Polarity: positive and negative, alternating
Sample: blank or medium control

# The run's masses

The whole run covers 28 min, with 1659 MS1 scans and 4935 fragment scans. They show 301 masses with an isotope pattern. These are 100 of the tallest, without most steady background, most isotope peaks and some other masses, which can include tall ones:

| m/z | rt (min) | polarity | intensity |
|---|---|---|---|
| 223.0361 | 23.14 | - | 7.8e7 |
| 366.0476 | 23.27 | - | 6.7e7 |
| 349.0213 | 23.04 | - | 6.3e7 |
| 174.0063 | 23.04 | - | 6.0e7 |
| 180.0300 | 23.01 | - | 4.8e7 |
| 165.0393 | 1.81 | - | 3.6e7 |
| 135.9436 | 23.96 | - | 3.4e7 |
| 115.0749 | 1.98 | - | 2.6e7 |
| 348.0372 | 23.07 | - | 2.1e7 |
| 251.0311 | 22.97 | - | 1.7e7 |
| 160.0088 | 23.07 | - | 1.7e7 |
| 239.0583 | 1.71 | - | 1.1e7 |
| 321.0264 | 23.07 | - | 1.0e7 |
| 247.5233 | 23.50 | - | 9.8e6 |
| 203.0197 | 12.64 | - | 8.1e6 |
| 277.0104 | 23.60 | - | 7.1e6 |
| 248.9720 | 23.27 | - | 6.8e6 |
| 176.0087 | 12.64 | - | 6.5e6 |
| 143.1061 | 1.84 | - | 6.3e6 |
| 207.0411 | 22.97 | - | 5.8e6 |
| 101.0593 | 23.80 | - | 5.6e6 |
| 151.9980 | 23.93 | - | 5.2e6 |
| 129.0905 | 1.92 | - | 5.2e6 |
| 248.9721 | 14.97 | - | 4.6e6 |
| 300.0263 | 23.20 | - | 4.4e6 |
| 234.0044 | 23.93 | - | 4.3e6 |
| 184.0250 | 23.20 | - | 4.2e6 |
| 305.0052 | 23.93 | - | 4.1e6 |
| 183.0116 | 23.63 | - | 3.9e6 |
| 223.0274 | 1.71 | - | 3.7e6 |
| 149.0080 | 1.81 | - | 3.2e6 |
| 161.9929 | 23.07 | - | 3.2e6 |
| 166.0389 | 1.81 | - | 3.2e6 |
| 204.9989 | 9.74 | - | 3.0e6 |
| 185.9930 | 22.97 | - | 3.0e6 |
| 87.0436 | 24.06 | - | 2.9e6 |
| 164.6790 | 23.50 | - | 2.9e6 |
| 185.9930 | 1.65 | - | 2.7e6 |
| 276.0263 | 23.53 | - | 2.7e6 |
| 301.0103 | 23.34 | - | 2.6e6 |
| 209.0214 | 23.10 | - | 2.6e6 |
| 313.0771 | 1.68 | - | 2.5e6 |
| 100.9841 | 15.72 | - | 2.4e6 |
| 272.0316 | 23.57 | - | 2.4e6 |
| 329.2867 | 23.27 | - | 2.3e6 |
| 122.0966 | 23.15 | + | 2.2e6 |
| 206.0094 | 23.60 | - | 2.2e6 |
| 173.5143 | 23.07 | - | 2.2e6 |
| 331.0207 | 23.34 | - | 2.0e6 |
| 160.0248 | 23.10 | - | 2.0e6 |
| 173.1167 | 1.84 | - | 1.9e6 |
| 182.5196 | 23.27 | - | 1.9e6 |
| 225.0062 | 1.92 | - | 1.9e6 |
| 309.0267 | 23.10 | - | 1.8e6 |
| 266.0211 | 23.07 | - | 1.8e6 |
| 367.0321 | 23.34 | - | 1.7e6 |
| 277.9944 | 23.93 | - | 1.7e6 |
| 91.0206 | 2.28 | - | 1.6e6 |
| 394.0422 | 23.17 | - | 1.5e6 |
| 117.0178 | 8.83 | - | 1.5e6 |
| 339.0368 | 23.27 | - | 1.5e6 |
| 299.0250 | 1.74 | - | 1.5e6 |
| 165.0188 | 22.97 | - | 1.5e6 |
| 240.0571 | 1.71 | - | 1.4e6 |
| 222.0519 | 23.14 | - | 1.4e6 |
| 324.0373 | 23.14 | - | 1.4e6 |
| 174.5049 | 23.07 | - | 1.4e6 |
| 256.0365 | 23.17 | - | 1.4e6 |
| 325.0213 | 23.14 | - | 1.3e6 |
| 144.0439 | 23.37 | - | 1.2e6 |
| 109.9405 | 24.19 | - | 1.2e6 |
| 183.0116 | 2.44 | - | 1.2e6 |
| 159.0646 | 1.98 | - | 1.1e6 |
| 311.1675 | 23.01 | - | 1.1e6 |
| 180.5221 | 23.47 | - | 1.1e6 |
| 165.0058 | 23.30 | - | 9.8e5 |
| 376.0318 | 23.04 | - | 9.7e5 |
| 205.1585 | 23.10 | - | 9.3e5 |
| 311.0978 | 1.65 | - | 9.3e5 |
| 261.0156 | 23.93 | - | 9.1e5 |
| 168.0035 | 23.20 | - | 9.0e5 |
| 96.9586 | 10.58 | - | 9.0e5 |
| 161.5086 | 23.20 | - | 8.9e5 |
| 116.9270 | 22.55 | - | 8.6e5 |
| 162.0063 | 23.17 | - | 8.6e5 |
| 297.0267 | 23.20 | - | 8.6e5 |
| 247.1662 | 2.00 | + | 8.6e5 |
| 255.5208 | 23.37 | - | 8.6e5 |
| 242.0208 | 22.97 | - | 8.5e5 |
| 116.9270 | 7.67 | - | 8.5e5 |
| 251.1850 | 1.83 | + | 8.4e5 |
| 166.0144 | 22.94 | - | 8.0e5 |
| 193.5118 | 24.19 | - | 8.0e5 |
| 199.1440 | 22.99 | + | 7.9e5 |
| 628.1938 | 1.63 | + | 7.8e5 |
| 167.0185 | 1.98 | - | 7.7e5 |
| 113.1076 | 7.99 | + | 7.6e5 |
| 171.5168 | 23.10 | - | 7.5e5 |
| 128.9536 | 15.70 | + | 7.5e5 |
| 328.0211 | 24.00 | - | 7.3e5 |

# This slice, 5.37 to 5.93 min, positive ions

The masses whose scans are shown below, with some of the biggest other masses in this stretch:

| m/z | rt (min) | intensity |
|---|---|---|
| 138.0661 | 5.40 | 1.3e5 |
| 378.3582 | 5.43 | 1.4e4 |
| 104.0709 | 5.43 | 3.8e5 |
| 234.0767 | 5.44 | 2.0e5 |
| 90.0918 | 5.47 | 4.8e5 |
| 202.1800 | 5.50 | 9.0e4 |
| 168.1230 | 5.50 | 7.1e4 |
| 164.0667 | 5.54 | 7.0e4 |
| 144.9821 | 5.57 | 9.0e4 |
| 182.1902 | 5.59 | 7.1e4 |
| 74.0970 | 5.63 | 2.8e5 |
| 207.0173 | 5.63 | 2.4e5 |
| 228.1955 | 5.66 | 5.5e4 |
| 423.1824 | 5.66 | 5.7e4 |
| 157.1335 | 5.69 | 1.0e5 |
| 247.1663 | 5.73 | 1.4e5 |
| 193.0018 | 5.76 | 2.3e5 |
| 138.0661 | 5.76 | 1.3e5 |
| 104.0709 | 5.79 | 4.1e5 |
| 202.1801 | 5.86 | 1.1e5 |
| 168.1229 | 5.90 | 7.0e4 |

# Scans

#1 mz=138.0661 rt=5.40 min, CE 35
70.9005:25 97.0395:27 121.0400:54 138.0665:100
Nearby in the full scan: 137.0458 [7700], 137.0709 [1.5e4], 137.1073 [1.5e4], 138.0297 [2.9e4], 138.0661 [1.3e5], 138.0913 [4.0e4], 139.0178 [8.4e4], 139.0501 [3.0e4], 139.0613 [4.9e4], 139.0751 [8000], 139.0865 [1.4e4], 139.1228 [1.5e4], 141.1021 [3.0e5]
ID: Neutral losses: NH3 to 121.0400. Ion formula probably C6H8N3O+. (p = 0.89)

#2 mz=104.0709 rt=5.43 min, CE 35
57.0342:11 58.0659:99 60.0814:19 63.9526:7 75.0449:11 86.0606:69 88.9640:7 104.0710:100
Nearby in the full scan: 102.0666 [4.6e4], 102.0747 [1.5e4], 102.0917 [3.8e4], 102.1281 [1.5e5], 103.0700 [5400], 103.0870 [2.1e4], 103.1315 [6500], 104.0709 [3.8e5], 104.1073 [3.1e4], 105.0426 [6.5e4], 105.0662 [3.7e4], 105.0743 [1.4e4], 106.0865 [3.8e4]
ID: Neutral losses: H2O to 86.0606, CO2 to 60.0814, CH2O2 to 58.0659. Tentatively 3-aminoisobutanoic acid, CC(CN)C(=O)O or a related isomer (C4H9NO2, [M+H]+). (p = 0.57).
Possible structures for C4H9NO2 [M+H]+ (probability): 3-aminoisobutanoic acid, CC(CN)C(=O)O (34%); other (66%)

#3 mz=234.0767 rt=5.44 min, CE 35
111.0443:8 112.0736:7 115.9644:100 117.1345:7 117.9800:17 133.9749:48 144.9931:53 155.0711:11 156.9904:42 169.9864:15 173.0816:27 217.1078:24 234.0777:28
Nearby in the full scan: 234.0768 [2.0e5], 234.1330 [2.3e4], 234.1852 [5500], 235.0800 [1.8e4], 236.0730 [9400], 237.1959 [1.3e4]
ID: The ion is C7H17NNaO4S+. Another ion of the same compound would help confirm this. Much of the strong signal is not assigned to this ion.

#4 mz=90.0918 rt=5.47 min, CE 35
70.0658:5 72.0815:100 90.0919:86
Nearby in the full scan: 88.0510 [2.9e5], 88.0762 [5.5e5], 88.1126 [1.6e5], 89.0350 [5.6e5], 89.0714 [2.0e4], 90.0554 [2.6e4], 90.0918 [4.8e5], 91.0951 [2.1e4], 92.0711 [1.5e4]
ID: Neutral losses: H2O to 72.0815. Tentatively Dimethylethanolamine, CN(C)CCO or a related isomer (C4H11NO, [M+H]+). (p = 0.52).
Possible structures for C4H11NO [M+H]+ (probability): Dimethylethanolamine, CN(C)CCO (23%); other (77%)

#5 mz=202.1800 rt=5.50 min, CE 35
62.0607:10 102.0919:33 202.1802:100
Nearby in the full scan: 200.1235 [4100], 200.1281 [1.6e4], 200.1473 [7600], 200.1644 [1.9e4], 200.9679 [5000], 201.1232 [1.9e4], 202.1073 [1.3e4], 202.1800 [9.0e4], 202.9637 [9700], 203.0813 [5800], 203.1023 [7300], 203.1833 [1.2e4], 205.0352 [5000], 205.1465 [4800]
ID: Likely 4-Hydroxy-1-(2-hydroxyethyl)-2,2,6,6-tetramethylpiperidine, CC1(C)CC(O)CC(C)(C)N1CCO or a close isomer (C11H23NO2, [M+H]+). (p = 0.72).
Possible structures for C11H23NO2 [M+H]+ (probability): 4-Hydroxy-1-(2-hydroxyethyl)-2,2,6,6-tetramethylpiperidine, CC1(C)CC(O)CC(C)(C)N1CCO (28%); other (72%)

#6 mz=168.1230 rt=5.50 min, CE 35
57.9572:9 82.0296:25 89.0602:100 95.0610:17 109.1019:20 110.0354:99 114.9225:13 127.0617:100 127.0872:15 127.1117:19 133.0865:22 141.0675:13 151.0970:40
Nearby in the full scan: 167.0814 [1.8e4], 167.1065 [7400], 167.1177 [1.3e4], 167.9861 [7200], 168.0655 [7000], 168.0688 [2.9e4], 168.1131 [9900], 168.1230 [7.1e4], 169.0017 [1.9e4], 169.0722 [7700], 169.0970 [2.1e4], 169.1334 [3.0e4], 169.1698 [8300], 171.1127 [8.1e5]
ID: Neutral losses: NH3 to 151.0970, H2O + NH3 to 133.0865. Ion C6H18NO4+, likely [M+NH4]+ of C6H14O4; structure open.

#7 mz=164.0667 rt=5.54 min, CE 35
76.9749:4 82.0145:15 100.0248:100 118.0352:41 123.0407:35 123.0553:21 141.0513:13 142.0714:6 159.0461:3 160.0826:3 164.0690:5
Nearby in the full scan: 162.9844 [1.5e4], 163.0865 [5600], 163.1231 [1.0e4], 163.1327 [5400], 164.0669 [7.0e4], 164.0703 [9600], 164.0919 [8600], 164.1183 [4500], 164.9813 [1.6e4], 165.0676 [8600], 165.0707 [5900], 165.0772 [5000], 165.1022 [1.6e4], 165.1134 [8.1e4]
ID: Probably not a sample metabolite as such: magnesium adduct ion, MgC6H10N3O+. (p = 0.56)

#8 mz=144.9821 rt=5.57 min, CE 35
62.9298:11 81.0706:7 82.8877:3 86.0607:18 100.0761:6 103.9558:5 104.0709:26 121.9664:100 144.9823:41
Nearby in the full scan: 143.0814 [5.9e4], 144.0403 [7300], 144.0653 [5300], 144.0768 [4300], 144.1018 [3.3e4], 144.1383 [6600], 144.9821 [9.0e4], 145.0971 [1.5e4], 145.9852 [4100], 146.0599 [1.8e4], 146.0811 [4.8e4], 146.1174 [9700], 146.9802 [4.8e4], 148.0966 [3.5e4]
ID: Reads as inorganic or metal-containing ion. (p = 0.80)

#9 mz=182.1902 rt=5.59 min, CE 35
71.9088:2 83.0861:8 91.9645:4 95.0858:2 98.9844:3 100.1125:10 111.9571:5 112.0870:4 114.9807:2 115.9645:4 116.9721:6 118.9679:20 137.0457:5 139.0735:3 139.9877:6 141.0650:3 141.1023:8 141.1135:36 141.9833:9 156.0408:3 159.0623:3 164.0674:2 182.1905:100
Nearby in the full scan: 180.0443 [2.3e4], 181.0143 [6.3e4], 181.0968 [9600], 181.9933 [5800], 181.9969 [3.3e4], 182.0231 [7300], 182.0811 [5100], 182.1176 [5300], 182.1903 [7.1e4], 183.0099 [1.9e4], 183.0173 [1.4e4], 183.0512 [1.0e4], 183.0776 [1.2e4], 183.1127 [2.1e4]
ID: Ion formula probably C12H24N+.

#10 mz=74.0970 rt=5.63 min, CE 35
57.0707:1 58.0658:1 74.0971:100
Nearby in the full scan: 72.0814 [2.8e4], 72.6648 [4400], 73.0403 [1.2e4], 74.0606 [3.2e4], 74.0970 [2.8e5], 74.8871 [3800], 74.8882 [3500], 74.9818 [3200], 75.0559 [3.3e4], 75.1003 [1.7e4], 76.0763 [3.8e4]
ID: Neutral losses: NH3 to 57.0707. Ion C4H12N+, likely [M+H]+ of C4H11N; structure open. (p = 0.93).
Possible structures for C4H11N [M+H]+ (probability): N-Butylamine, CCCCN (18%); Diethylamine, CCNCC (17%); Sec-Butylamine, CCC(C)N (14%); Isobutylamine, CC(C)CN (3%); N,N-Dimethylethylamine, CCN(C)C (3%); other (45%)

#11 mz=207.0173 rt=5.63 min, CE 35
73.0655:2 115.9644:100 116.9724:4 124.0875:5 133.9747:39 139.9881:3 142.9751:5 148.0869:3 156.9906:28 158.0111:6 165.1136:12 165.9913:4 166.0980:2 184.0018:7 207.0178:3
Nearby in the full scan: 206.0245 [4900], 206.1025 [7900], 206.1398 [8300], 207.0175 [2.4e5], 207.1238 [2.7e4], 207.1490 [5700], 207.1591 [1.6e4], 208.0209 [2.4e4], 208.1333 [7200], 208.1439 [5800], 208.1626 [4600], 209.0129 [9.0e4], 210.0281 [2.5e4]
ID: Reads as inorganic or metal-containing ion. (p = 0.80)

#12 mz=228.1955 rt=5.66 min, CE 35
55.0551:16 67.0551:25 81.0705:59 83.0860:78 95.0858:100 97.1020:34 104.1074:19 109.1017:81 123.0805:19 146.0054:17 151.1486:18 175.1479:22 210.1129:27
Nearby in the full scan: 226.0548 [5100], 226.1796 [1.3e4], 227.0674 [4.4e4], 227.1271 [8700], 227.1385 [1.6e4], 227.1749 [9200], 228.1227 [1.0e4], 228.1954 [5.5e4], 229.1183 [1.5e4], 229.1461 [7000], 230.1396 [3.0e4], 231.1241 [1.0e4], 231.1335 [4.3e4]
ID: Ion C13H26NO2+, likely [M+H]+ of C13H25NO2; structure open. This scan alone may not settle the call. (p = 0.79)

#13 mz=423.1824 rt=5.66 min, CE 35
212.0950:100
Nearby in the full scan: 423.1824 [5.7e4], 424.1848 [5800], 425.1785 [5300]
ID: Ion formula probably C14H35N2O8S2+. Another ion of the same compound would help confirm this. (p = 0.86)

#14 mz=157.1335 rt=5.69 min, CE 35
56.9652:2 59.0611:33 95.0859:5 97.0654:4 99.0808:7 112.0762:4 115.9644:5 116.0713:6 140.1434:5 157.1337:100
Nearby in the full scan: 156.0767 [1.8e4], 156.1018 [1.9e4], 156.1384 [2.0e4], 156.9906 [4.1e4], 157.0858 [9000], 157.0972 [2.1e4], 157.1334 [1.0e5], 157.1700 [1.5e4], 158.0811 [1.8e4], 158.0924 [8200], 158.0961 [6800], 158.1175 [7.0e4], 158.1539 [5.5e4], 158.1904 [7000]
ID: Neutral losses: C2H7N to 112.0762. Assigned product ions: 112.0762 C6H10NO+, 99.0808 C6H11O+, 97.0654 C6H9O+, 95.0859 C7H11+, 59.0611 C2H7N2+. Ion C8H17N2O+, likely [M+H]+ of C8H16N2O; structure open. (p = 0.79)

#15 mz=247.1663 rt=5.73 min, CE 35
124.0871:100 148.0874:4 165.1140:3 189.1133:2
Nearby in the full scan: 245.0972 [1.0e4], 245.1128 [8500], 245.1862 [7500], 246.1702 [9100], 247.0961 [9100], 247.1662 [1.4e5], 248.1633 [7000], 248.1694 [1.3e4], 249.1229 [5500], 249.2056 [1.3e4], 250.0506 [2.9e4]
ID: Fragment formulas: 148.0874 C8H10N3+, 124.0871 C6H10N3+. The ion is C12H19N6+. (p = 0.92)

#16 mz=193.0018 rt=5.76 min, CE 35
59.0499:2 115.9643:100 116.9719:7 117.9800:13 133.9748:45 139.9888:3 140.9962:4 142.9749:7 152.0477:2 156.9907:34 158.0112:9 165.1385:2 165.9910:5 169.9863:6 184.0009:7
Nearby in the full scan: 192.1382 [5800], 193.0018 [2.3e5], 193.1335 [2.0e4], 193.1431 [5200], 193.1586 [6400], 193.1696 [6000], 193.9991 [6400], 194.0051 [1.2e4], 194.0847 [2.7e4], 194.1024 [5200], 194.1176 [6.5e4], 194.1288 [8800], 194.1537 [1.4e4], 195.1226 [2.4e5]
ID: Reads as inorganic or metal-containing ion. (p = 0.80)

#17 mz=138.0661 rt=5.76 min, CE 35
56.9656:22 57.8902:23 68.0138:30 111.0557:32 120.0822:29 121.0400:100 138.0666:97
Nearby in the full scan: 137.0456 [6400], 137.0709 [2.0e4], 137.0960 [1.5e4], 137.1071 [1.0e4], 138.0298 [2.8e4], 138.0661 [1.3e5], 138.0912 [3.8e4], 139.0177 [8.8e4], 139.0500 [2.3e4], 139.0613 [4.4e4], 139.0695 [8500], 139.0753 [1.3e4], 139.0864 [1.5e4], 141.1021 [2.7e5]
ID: Neutral losses: NH3 to 121.0400, HCN to 111.0557. Fragment formulas: 121.0400 C6H5N2O+, 111.0557 C5H7N2O+. Ion C6H8N3O+, likely [M+H]+ of C6H7N3O; structure open. (p = 0.73).
Possible structures for C6H7N3O [M+H]+ (probability): 6-aminonicotinamide, NC(=O)c1ccc(N)nc1 (45%); isoniazid, NNC(=O)c1ccncc1 (12%); 1H-1,3-diazepine-5-carboxamide, NC(=O)C1=CN=CNC=C1 (3%); other (40%)

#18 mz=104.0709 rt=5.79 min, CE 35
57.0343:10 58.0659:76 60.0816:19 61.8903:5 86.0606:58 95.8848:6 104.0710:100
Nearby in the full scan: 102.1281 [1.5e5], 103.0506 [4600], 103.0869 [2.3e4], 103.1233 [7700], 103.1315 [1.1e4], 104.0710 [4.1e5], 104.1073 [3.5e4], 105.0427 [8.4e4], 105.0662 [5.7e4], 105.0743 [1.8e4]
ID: Neutral losses: H2O to 86.0606, CO2 to 60.0816, CH2O2 to 58.0659. Tentatively 3-aminoisobutanoic acid, CC(CN)C(=O)O or a related isomer (C4H9NO2, [M+H]+). (p = 0.57).
Possible structures for C4H9NO2 [M+H]+ (probability): 3-aminoisobutanoic acid, CC(CN)C(=O)O (34%); other (66%)

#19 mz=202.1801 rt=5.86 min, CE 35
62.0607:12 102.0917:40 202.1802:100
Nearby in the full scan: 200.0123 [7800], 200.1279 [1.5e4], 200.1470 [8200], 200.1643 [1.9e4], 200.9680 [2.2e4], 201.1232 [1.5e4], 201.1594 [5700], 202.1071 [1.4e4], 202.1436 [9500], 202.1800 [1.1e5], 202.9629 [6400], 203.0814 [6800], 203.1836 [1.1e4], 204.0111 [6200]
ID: Likely 4-Hydroxy-1-(2-hydroxyethyl)-2,2,6,6-tetramethylpiperidine, CC1(C)CC(O)CC(C)(C)N1CCO or a close isomer (C11H23NO2, [M+H]+). (p = 0.72).
Possible structures for C11H23NO2 [M+H]+ (probability): 4-Hydroxy-1-(2-hydroxyethyl)-2,2,6,6-tetramethylpiperidine, CC1(C)CC(O)CC(C)(C)N1CCO (28%); other (72%)

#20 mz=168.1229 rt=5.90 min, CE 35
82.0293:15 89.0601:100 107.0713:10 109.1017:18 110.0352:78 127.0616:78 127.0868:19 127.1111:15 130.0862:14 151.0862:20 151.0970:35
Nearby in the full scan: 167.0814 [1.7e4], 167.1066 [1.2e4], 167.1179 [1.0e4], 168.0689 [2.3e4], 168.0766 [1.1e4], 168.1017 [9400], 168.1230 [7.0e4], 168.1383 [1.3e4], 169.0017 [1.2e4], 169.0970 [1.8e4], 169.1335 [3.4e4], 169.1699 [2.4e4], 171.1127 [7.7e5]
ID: Neutral losses: NH3 to 151.0970. Tentatively Triethylene glycol, OCCOCCOCCO or a related isomer (C6H14O4, [M+NH4]+). The spectrum may be mixed.

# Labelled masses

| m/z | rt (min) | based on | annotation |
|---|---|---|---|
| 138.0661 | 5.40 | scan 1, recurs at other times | tentatively C6H8N3O+ (perhaps background, or a peak's tail) |
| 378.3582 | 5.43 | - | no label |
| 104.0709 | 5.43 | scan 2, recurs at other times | tentatively 3-aminoisobutanoic acid or an isomer, C4H9NO2 [M+H]+ (perhaps background, or a peak's tail) |
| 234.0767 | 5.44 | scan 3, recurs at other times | probably C7H17NNaO4S+ (the spectrum may be mixed) (perhaps background, or a peak's tail) |
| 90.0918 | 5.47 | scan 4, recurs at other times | tentatively Dimethylethanolamine or an isomer, C4H11NO [M+H]+ (perhaps background, or a peak's tail) |
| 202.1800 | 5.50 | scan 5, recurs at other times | likely 4-Hydroxy-1-(2-hydroxyethyl)-2,2,6,6-tetramethylpiperidine or an isomer, C11H23NO2 [M+H]+, usually a lab contaminant (perhaps background, or a peak's tail) |
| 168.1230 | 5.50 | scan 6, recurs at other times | probably C6H14O4 [M+NH4]+ (perhaps background, or a peak's tail) |
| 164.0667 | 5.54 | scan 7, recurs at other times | probably a magnesium adduct ion (perhaps background, or a peak's tail) |
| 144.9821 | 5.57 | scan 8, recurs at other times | probably an inorganic or metal-containing ion (perhaps background, or a peak's tail) |
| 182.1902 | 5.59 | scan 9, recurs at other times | tentatively C12H24N+ (perhaps background, or a peak's tail) |
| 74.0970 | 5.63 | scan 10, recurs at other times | probably C4H11N [M+H]+ (perhaps background, or a peak's tail) |
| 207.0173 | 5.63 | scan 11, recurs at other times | probably an inorganic or metal-containing ion (perhaps background, or a peak's tail) |
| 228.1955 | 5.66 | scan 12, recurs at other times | probably C13H25NO2 [M+H]+ (perhaps background, or a peak's tail) |
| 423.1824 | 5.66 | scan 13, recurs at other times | tentatively C14H35N2O8S2+ (perhaps background, or a peak's tail) |
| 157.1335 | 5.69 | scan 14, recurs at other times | probably C8H16N2O [M+H]+ (perhaps background, or a peak's tail) |
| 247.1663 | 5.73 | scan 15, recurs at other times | C12H19N6+ (perhaps background, or a peak's tail) |
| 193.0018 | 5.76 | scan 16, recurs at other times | probably an inorganic or metal-containing ion (perhaps background, or a peak's tail) |
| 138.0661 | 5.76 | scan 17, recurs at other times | probably C6H7N3O [M+H]+ (perhaps background, or a peak's tail) |
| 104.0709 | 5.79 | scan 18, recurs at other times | tentatively 3-aminoisobutanoic acid or an isomer, C4H9NO2 [M+H]+ (perhaps background, or a peak's tail) |
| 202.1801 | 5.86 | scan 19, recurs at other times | likely 4-Hydroxy-1-(2-hydroxyethyl)-2,2,6,6-tetramethylpiperidine or an isomer, C11H23NO2 [M+H]+, usually a lab contaminant (perhaps background, or a peak's tail) |
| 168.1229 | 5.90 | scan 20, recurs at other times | tentatively Triethylene glycol or an isomer, C6H14O4 [M+NH4]+ (the spectrum may be mixed), usually a lab contaminant (perhaps background, or a peak's tail) |